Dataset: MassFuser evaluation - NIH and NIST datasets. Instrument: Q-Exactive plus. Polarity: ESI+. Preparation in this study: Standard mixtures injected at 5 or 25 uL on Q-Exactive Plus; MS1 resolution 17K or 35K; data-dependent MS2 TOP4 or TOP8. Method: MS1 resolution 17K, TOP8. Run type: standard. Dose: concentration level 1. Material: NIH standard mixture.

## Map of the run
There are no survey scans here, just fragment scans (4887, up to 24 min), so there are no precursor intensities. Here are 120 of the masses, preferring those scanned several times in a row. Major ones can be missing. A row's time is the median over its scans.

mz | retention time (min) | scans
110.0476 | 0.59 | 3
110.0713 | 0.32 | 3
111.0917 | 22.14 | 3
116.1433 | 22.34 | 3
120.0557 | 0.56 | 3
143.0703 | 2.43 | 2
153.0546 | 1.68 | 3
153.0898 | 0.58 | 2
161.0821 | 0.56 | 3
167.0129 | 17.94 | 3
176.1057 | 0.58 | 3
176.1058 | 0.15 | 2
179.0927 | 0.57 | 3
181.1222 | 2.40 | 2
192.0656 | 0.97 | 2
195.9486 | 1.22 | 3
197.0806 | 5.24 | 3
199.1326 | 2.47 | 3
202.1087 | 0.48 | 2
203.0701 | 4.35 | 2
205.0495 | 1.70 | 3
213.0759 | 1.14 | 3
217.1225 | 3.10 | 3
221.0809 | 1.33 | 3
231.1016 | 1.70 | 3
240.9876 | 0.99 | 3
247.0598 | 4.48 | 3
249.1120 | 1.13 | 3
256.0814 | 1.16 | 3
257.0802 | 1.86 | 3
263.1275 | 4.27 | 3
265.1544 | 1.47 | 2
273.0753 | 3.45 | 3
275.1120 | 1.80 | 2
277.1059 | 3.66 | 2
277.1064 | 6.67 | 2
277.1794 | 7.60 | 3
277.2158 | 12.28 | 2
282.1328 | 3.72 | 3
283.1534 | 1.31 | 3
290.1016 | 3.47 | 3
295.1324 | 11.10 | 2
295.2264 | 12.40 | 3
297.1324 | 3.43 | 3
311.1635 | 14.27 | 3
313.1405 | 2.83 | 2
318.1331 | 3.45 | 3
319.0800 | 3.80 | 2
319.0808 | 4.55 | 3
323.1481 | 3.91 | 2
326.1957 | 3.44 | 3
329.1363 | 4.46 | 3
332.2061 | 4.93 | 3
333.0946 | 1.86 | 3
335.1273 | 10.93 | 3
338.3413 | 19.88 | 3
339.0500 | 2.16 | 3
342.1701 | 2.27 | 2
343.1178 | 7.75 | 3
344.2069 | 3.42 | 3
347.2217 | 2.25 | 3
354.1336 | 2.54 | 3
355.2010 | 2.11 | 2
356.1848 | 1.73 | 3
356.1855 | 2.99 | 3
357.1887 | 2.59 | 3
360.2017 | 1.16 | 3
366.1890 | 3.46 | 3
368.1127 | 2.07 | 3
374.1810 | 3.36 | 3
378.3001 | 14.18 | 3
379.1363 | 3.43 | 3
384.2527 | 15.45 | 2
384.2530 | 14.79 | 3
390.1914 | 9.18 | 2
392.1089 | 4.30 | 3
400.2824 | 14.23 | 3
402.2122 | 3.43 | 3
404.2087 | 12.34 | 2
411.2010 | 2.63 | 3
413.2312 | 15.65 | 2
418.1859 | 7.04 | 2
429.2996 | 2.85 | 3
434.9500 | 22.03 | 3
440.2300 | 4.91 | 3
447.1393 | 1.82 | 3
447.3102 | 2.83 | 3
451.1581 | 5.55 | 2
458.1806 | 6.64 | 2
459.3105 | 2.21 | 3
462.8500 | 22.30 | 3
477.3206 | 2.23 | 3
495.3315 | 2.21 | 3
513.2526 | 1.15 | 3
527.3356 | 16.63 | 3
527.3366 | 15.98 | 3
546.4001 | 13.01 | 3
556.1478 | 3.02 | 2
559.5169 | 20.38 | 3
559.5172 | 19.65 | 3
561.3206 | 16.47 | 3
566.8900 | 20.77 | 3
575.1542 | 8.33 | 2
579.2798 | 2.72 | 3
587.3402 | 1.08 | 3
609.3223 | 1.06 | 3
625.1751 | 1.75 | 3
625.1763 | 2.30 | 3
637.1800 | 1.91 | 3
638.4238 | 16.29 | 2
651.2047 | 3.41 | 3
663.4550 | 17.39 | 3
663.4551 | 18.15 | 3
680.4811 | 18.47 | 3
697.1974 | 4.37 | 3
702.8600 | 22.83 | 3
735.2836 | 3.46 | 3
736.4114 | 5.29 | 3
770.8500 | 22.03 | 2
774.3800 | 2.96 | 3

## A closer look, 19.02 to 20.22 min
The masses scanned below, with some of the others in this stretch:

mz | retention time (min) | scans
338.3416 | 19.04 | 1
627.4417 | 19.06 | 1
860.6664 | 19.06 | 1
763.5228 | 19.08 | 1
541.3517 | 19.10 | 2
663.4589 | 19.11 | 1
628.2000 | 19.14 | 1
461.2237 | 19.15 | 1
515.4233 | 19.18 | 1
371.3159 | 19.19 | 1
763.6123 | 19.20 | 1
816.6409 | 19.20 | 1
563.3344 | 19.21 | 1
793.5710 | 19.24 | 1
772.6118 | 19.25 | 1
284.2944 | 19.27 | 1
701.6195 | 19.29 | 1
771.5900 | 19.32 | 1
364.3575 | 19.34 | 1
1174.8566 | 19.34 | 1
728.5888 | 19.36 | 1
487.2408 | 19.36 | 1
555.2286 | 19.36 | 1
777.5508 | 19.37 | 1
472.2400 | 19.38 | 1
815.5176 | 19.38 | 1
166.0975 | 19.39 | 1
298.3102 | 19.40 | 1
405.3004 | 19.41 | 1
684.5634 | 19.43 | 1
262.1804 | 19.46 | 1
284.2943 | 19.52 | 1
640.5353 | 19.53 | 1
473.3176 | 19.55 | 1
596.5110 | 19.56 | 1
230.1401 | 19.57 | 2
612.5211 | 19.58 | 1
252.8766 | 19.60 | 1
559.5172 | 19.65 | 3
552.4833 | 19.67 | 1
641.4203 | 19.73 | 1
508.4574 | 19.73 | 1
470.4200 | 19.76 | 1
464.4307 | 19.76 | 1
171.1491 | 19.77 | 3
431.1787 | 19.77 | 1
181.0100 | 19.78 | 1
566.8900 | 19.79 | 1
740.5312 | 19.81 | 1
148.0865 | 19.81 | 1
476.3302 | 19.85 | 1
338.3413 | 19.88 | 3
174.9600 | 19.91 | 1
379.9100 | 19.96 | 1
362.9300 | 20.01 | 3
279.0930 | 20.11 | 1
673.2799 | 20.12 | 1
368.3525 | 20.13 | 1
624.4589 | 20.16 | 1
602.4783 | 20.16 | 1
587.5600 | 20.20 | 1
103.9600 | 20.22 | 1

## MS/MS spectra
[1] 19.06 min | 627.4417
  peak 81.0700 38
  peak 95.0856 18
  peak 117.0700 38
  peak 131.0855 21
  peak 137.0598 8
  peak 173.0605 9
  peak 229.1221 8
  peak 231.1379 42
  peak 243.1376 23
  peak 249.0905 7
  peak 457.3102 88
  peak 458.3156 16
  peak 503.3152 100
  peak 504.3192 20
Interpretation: Tentative composition C42H59O4+.
Assigned peaks: 81.0700: C6H9+; 95.0856: C7H11+; 117.0700: C9H9+; 131.0855: C10H11+; 137.0598: C8H9O2+; 173.0605: C11H9O2+; 229.1221: C15H17O2+; 231.1379: C15H19O2+; 243.1376: C16H19O2+; 249.0905: C17H13O2+; 457.3102: C32H41O2+; 503.3152: C33H43O4+

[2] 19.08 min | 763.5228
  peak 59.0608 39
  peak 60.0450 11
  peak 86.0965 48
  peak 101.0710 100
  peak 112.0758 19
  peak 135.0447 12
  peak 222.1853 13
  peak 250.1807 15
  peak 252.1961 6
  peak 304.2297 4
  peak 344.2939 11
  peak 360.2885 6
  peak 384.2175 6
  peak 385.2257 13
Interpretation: By mass alone: 112.0758 C6H10NO+, 101.0710 C4H9N2O+, 86.0965 C5H12N+, 60.0450 C2H6NO+, 59.0608 C2H7N2+.

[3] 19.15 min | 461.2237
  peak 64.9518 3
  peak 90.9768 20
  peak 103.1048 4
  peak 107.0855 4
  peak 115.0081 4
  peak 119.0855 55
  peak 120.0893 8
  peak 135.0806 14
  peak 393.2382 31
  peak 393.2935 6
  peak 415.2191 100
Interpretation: Tentative formulas, best first: C28H33N2O2S+, score 0.09; C26H34N2NaO2S+, score 0.09. Neutral losses: CH2O2 to 415.2191. By mass alone: 135.0806 C9H11O+, 119.0855 C9H11+.

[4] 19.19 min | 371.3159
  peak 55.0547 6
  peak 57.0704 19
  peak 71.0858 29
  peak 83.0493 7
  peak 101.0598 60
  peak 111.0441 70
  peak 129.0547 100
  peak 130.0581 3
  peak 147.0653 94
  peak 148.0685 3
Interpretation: Putatively Di(2-ethylhexyl) adipate (C22H42O4, [M+H]+): CCCCC(CC)COC(=O)CCCCC(=O)OCC(CC)CCCC Regioisomers cannot be ruled out by MS2.
Assigned peaks: 55.0547: C4H7+; 57.0704: C4H9+ (*CCCC); 71.0858: C5H11+; 83.0493: C5H7O+; 101.0598: C5H9O2+; 111.0441: C6H7O2+; 129.0547: C6H9O3+; 147.0653: C6H11O4+

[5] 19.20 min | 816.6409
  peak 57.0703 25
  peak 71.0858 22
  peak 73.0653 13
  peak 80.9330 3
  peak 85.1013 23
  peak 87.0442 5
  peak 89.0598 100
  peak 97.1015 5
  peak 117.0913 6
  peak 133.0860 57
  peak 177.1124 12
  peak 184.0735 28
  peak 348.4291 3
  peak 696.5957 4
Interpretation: Ion C42H90NO13+, likely [M+NH4]+ of C42H86O13; structure open.
Structure candidates for C42H86O13 [M+NH4]+, most likely first: CCCCCCCCCCCCCCCCCCOCCOCCOCCOCCOCCOCCOCCOCCOCCOCCOCCOCCO 0.49; other 0.51
Assigned peaks: 57.0703: C4H9+; 71.0858: C5H11+; 73.0653: C4H9O+; 85.1013: C6H13+; 87.0442: C4H7O2+; 89.0598: C4H9O2+; 97.1015: C7H13+; 117.0913: C6H13O2+; 133.0860: C6H13O3+; 177.1124: C8H17O4+

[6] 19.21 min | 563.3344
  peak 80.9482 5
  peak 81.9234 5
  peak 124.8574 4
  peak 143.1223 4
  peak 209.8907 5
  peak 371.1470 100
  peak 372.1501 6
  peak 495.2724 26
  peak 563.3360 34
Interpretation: Ion C33H48NaO6+, likely [M+Na]+ of C33H48O6; structure open. This ion alone may not settle the call.
Assigned peaks: 495.2724: C28H40NaO6+; 563.3360: precursor

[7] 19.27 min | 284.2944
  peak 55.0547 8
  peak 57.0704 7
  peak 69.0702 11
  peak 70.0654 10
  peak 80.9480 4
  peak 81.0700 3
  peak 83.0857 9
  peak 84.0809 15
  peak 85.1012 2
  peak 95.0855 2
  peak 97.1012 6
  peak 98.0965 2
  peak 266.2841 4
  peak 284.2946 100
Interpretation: Ion C18H38NO+, likely [M+H]+ of C18H37NO; structure open.
Structure candidates for C18H37NO [M+H]+, most likely first: N-octadecylidenehydroxylamine, CCCCCCCCCCCCCCCCCC=NO 0.18; other 0.82
Assigned peaks: 55.0547: C4H7+; 57.0704: C4H9+; 69.0702: C5H9+; 70.0654: C4H8N+; 81.0700: C6H9+; 83.0857: C6H11+; 84.0809: C5H10N+; 85.1012: C6H13+; 95.0855: C7H11+; 97.1012: C7H13+; 98.0965: C6H12N+; 266.2841: C18H36N+; 284.2946: precursor

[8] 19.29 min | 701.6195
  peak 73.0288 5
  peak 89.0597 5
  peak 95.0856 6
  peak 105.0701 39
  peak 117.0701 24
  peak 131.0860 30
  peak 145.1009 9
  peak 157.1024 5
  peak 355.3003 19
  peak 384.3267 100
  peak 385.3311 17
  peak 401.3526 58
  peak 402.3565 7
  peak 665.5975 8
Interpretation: Tentatively CCCCCCC(O)CCCCCCCCCCC(=O)NCc1cccc(CNC(=O)CCCCCCCCCCC(O)CCCCCC)c1 or a related isomer (C44H80N2O4, [M+H]+).
Assigned peaks: 73.0288: C3H5O2+; 95.0856: C7H11+; 105.0701: C8H9+; 117.0701: C9H9+; 131.0860: C10H11+; 145.1009: C11H13+; 355.3003: C25H39O+; 384.3267: C26H42NO+; 401.3526: C26H45N2O+; 665.5975: C44H77N2O2+

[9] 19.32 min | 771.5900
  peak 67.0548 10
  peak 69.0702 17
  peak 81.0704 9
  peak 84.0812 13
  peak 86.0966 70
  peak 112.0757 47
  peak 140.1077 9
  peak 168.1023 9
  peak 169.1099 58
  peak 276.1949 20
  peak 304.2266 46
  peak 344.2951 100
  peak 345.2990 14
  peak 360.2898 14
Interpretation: By mass alone: 140.1077 C8H14NO+, 86.0966 C5H12N+, 84.0812 C5H10N+, 81.0704 C6H9+, 69.0702 C5H9+, 67.0548 C5H7+.

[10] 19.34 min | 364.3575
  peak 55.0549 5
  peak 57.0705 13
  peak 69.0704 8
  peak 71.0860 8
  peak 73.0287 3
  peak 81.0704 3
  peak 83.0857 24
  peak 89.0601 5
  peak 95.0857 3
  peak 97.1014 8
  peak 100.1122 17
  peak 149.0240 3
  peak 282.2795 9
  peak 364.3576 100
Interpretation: Ion formula C24H46NO+; adduct and structure open.
Assigned peaks: 55.0549: C4H7+; 57.0705: C4H9+; 69.0704: C5H9+; 71.0860: C5H11+; 81.0704: C6H9+; 83.0857: C6H11+; 95.0857: C7H11+; 97.1014: C7H13+; 100.1122: C6H14N+; 282.2795: C18H36NO+; 364.3576: precursor

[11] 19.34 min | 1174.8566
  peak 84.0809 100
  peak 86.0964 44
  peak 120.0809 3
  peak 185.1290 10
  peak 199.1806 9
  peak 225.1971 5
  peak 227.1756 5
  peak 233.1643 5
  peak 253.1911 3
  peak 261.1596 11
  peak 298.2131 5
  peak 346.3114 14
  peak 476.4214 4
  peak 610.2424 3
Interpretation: By mass alone: 86.0964 C5H12N+, 84.0809 C5H10N+.

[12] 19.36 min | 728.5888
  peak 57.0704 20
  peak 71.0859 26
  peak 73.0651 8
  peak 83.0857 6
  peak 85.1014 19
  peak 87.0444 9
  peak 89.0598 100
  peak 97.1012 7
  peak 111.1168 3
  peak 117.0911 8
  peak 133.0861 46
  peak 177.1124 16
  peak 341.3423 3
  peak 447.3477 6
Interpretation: Tentatively CCCCCCCCCCCCCCCCCCOCCOCCOCCOCCOCCOCCOCCOCCOCCOCCO or a related isomer (C38H78O11, [M+NH4]+).
Assigned peaks: 57.0704: C4H9+; 71.0859: C5H11+; 73.0651: C4H9O+; 83.0857: C6H11+; 85.1014: C6H13+; 87.0444: C4H7O2+; 97.1012: C7H13+; 117.0911: C6H13O2+

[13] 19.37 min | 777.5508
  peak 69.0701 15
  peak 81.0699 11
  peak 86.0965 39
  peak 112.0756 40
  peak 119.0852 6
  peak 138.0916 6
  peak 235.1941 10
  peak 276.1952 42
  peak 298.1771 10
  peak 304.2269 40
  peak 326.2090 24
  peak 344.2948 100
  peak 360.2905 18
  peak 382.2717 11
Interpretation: By mass alone: 138.0916 C8H12NO+, 119.0852 C9H11+, 86.0965 C5H12N+, 81.0699 C6H9+, 69.0701 C5H9+.

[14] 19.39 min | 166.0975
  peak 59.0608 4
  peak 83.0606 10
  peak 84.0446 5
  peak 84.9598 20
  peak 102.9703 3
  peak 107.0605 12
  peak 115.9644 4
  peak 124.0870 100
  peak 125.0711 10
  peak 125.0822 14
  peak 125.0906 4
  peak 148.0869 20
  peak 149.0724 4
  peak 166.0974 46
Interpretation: Ion C8H12N3O+, likely [M+H]+ of C8H11N3O; structure open.
Structure candidates for C8H11N3O [M+H]+, most likely first: N-(2,5-dimethylpyrimidin-4-yl)acetamide, CC(=O)Nc1nc(C)ncc1C (in silico) 0.09; CC(=O)Nc1cnc(C)nc1C (in silico) 0.04; CC(=O)Nc1nc(C)cnc1C (in silico) 0.04; other 0.83
Assigned peaks: 83.0606: C4H7N2+; 84.0446: C4H6NO+; 107.0605: C6H7N2+; 124.0870: C6H10N3+; 125.0711: C6H9N2O+; 148.0869: C8H10N3+; 166.0974: precursor

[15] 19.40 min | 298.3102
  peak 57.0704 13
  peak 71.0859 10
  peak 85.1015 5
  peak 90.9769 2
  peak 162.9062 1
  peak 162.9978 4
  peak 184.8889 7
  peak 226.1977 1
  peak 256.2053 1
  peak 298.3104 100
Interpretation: Tentative composition C19H40NO+. The call may need more than this one scan.
Assigned peaks: 57.0704: C4H9+; 71.0859: C5H11+; 85.1015: C6H13+; 298.3104: precursor

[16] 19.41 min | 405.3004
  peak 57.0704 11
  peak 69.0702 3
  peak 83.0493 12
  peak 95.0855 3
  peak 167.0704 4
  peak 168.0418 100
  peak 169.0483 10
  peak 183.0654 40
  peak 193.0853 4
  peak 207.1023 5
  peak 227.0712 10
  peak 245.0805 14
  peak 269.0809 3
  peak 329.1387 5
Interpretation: Tentative composition C25H41O4+.
Structure candidates for C25H40O4 [M+H]+, most likely first: CCCCCCC=CCCCCCCCCCC1=C(OC)C(=O)C=C(OC)C1=O 0.13; CCCCCCC=CCCCCCCCCCC1=C(O)C(=O)C=C(OCC)C1=O 0.04; CCCCCCCCC=CCCCCCCCC1=C(OC)C(=O)C=C(OC)C1=O 0.04; other 0.79
Assigned peaks: 57.0704: C4H9+; 83.0493: C5H7O+; 168.0418: C8H8O4+•; 183.0654: C9H11O4+; 193.0853: C11H13O3+; 207.1023: C12H15O3+

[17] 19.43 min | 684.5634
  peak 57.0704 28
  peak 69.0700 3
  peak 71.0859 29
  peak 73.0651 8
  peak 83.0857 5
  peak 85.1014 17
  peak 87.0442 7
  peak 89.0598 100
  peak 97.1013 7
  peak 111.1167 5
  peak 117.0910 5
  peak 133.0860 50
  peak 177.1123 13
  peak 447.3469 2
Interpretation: Tentatively CCCCCCCCCCCCCCCCCCOCCOCCOCCOCCOCCOCCOCCOCCOCCO or a related isomer (C36H74O10, [M+NH4]+). Likely class: Organooxygen compounds.
Assigned peaks: 57.0704: C4H9+; 71.0859: C5H11+; 73.0651: C4H9O+; 83.0857: C6H11+; 85.1014: C6H13+; 87.0442: C4H7O2+; 97.1013: C7H13+; 111.1167: C8H15+; 117.0910: C6H13O2+

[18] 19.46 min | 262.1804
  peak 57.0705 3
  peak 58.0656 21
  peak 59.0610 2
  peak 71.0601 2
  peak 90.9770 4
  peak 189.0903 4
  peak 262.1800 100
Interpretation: Tentative composition C16H24NO2+.
Structure candidates for C16H23NO2 [M+H]+, most likely first: (2,2,6,6-tetramethylpiperidin-4-yl) benzoate, CC1(C)CC(OC(=O)c2ccccc2)CC(C)(C)N1 0.15; other 0.85
Assigned peaks: 57.0705: C4H9+; 58.0656: C3H8N+; 189.0903: C12H13O2+; 262.1800: precursor

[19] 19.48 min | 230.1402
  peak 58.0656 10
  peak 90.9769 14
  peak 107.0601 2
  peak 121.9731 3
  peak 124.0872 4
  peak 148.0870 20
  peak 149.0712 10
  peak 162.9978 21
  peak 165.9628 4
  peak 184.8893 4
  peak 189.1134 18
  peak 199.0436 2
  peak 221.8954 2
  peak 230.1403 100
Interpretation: Tentative composition C12H16N5+. A better scan would help confirm this.

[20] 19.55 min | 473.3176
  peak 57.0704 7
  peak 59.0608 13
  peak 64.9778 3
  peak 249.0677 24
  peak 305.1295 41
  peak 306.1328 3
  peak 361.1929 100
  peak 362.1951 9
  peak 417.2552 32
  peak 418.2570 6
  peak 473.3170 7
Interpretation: Ion C29H46O3P+, likely [M+H]+ of C29H45O3P; structure open.
Structure candidates for C29H45O3P [M+H]+, most likely first: CC(C)(C)c1ccc(OP(C)(=O)Oc2ccc(C(C)(C)C)cc2C(C)(C)C)c(C(C)(C)C)c1 0.25; bis(2,4-ditert-butylphenyl) methyl phosphite, COP(Oc1ccc(C(C)(C)C)cc1C(C)(C)C)Oc1ccc(C(C)(C)C)cc1C(C)(C)C 0.14; Cc1cc(C(C)(C)C)c(OP(O)Oc2ccc(C(C)(C)C)cc2C(C)(C)C)c(C(C)(C)C)c1 0.11; other 0.50
Assigned peaks: 57.0704: C4H9+; 249.0677: C13H14O3P+; 305.1295: C17H22O3P+; 361.1929: C21H30O3P+; 417.2552: C25H38O3P+; 473.3170: precursor

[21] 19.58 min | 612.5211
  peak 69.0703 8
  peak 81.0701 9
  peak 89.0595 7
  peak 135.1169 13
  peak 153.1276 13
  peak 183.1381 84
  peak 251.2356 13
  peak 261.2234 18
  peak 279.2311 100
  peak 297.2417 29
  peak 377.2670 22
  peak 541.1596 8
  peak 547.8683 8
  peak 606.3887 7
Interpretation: Tentative formulas, best first: C36H70NO6+, score 0.65. The first would be C36H66O6 as [M+NH4]+. If C36H70NO6+: assigned product ions: 297.2417 C18H33O3+, 279.2311 C18H31O2+, 251.2356 C17H31O+, 183.1381 C11H19O2+, 153.1276 C10H17O+, 135.1169 C10H15+, 81.0701 C6H9+, 69.0703 C5H9+.

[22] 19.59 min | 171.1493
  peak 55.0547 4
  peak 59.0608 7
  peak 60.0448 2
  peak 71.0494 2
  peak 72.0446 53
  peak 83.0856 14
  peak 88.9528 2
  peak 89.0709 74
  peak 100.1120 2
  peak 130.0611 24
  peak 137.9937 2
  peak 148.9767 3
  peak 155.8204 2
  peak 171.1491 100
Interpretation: Ion C9H19N2O+, likely [M+H]+ of C9H18N2O; structure open.
Structure candidates for C9H18N2O [M+H]+, most likely first: 3-Cyclohexyl-1,1-dimethylurea, CN(C)C(=O)NC1CCCCC1 0.10; other 0.90
Assigned peaks: 55.0547: C4H7+; 59.0608: C2H7N2+; 72.0446: C3H6NO+; 83.0856: C6H11+; 89.0709: C3H9N2O+; 171.1491: precursor

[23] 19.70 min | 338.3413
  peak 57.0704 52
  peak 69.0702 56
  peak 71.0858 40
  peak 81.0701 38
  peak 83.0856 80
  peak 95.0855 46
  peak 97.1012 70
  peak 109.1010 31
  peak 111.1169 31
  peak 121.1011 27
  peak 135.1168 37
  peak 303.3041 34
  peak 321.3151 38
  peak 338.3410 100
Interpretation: C22H43NO, seen as [M+H]+: FA 22:1 amide.
Assigned peaks: 57.0704: C4H9+; 69.0702: C5H9+; 71.0858: C5H11+; 81.0701: C6H9+; 83.0856: C6H11+; 95.0855: C7H11+; 97.1012: C7H13+; 109.1010: C8H13+; 111.1169: C8H15+; 121.1011: C9H13+; 135.1168: C10H15+; 303.3041: C22H39+; 321.3151: C22H41O+; 338.3410: precursor

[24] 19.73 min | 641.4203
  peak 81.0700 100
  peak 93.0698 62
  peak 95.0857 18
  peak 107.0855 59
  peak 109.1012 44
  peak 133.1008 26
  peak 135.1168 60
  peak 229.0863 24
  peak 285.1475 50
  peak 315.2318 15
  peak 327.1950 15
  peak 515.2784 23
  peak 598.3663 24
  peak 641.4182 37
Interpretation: Tentative formulas, best first: C42H57O5+, score 0.60. The first would be C42H56O5 as [M+H]+. If C42H57O5+: assigned product ions: 515.2784 C33H39O5+, 327.1950 C21H27O3+, 315.2318 C21H31O2+, 285.1475 C18H21O3+, 229.0863 C14H13O3+, 135.1168 C10H15+, 133.1008 C10H13+, 109.1012 C8H13+, 107.0855 C8H11+, 95.0857 C7H11+, 93.0698 C7H9+, 81.0700 C6H9+.

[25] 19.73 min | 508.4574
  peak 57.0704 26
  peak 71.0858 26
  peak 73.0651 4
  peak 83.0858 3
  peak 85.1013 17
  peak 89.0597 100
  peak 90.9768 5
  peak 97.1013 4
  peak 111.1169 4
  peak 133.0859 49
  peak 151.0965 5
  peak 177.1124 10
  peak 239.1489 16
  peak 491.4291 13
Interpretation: Ion C28H62NO6+, likely [M+NH4]+ of C28H58O6; structure open.
Structure candidates for C28H58O6 [M+NH4]+, most likely first: 2-[2-[2-[2-(2-octadecoxyethoxy)ethoxy]ethoxy]ethoxy]ethanol, CCCCCCCCCCCCCCCCCCOCCOCCOCCOCCOCCO 0.49; other 0.51
Assigned peaks: 57.0704: C4H9+; 71.0858: C5H11+; 73.0651: C4H9O+; 85.1013: C6H13+; 151.0965: C6H15O4+; 239.1489: C10H23O6+; 491.4291: C28H59O6+

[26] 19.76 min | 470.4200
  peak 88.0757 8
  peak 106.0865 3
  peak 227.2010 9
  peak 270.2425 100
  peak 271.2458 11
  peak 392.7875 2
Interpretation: Ion C28H56NO4+, likely [M+H]+ of C28H55NO4; structure open. Likely class: Fatty Acyls.
Structure candidates for C28H55NO4 [M+H]+, most likely first: 2-[dodecanoyl(2-hydroxyethyl)amino]ethyl dodecanoate, CCCCCCCCCCCC(=O)OCCN(CCO)C(=O)CCCCCCCCCCC 0.43; 2-(2-dodecanoyloxyethylamino)ethyl dodecanoate, CCCCCCCCCCCC(=O)OCCNCCOC(=O)CCCCCCCCCCC 0.08; other 0.49
Assigned peaks: 88.0757: C4H10NO+; 227.2010: C14H27O2+; 270.2425: C16H32NO2+

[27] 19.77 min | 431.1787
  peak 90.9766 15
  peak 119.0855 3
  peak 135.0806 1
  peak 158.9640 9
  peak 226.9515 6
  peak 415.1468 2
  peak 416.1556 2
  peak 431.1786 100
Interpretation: By mass alone: 135.0806 C9H11O+, 119.0855 C9H11+.

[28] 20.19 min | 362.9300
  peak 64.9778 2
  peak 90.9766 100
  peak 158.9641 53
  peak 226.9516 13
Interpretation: Likely salt cluster ion.

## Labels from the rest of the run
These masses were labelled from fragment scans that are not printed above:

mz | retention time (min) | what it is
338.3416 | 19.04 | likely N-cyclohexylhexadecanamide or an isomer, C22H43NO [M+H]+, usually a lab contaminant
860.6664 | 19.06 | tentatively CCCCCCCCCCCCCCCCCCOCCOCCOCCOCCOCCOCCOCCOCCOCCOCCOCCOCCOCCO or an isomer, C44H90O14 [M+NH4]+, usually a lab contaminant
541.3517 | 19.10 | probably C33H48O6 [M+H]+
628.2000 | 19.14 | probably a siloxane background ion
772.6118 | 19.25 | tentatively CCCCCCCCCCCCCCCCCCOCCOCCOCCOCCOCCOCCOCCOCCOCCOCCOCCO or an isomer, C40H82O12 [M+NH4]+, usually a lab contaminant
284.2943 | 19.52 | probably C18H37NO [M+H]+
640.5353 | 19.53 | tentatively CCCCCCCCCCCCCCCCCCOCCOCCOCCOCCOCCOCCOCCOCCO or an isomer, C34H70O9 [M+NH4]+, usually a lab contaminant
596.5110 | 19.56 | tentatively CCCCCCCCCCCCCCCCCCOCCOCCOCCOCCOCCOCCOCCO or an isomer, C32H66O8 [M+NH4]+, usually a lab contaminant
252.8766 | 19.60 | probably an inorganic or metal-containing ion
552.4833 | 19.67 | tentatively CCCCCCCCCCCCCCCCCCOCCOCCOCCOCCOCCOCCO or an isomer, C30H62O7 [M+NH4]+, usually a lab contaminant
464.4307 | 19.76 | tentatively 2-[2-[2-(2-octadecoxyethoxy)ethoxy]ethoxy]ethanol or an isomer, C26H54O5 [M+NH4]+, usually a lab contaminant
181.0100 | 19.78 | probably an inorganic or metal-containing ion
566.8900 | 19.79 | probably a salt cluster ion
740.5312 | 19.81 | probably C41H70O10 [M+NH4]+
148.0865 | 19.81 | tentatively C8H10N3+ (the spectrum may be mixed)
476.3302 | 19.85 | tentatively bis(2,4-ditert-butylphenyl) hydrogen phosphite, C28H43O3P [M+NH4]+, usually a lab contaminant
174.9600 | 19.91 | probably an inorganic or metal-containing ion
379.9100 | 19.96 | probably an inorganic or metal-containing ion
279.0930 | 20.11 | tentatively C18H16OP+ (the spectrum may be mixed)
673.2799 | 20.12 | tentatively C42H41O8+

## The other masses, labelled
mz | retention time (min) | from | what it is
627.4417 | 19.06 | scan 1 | tentatively C42H59O4+
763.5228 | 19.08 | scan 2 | unknown
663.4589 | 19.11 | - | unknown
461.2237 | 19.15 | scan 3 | unknown
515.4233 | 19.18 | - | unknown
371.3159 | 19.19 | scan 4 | putatively Di(2-ethylhexyl) adipate, C22H42O4 [M+H]+, usually a lab contaminant
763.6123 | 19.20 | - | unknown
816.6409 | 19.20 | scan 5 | probably C42H86O13 [M+NH4]+
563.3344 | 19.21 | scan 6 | probably C33H48O6 [M+Na]+
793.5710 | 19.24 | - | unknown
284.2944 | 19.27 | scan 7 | probably C18H37NO [M+H]+
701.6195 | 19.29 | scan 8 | tentatively CCCCCCC(O)CCCCCCCCCCC(=O)NCc1cccc(CNC(=O)CCCCCCCCCCC(O)CCCCCC)c1 or an isomer, C44H80N2O4 [M+H]+, usually a lab contaminant
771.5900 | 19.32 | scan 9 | unknown
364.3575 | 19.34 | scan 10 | C24H46NO+
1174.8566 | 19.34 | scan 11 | unknown
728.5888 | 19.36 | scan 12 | tentatively CCCCCCCCCCCCCCCCCCOCCOCCOCCOCCOCCOCCOCCOCCOCCOCCO or an isomer, C38H78O11 [M+NH4]+, usually a lab contaminant
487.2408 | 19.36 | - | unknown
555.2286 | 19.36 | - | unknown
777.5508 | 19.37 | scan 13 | unknown
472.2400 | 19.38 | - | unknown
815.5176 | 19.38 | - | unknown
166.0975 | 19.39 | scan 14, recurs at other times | probably C8H11N3O [M+H]+ (perhaps background, or a peak's tail)
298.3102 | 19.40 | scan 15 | tentatively C19H40NO+
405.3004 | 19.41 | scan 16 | tentatively C25H41O4+
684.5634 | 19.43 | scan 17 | tentatively CCCCCCCCCCCCCCCCCCOCCOCCOCCOCCOCCOCCOCCOCCOCCO or an isomer, C36H74O10 [M+NH4]+, usually a lab contaminant
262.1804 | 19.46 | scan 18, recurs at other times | tentatively C16H24NO2+ (perhaps background, or a peak's tail)
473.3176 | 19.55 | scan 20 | probably C29H45O3P [M+H]+
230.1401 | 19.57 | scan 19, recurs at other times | tentatively C12H16N5+ (perhaps background, or a peak's tail)
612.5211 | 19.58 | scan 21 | unknown
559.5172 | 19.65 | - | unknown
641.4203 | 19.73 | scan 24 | unknown
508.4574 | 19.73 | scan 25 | probably C28H58O6 [M+NH4]+
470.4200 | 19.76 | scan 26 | probably C28H55NO4 [M+H]+
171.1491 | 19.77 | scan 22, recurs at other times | probably C9H18N2O [M+H]+ (perhaps background, or a peak's tail)
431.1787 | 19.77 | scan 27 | unknown
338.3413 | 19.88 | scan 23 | putatively FA 22:1 amide, C22H43NO [M+H]+, usually a lab contaminant
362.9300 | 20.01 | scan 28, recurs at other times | probably a salt cluster ion (perhaps background, or a peak's tail)
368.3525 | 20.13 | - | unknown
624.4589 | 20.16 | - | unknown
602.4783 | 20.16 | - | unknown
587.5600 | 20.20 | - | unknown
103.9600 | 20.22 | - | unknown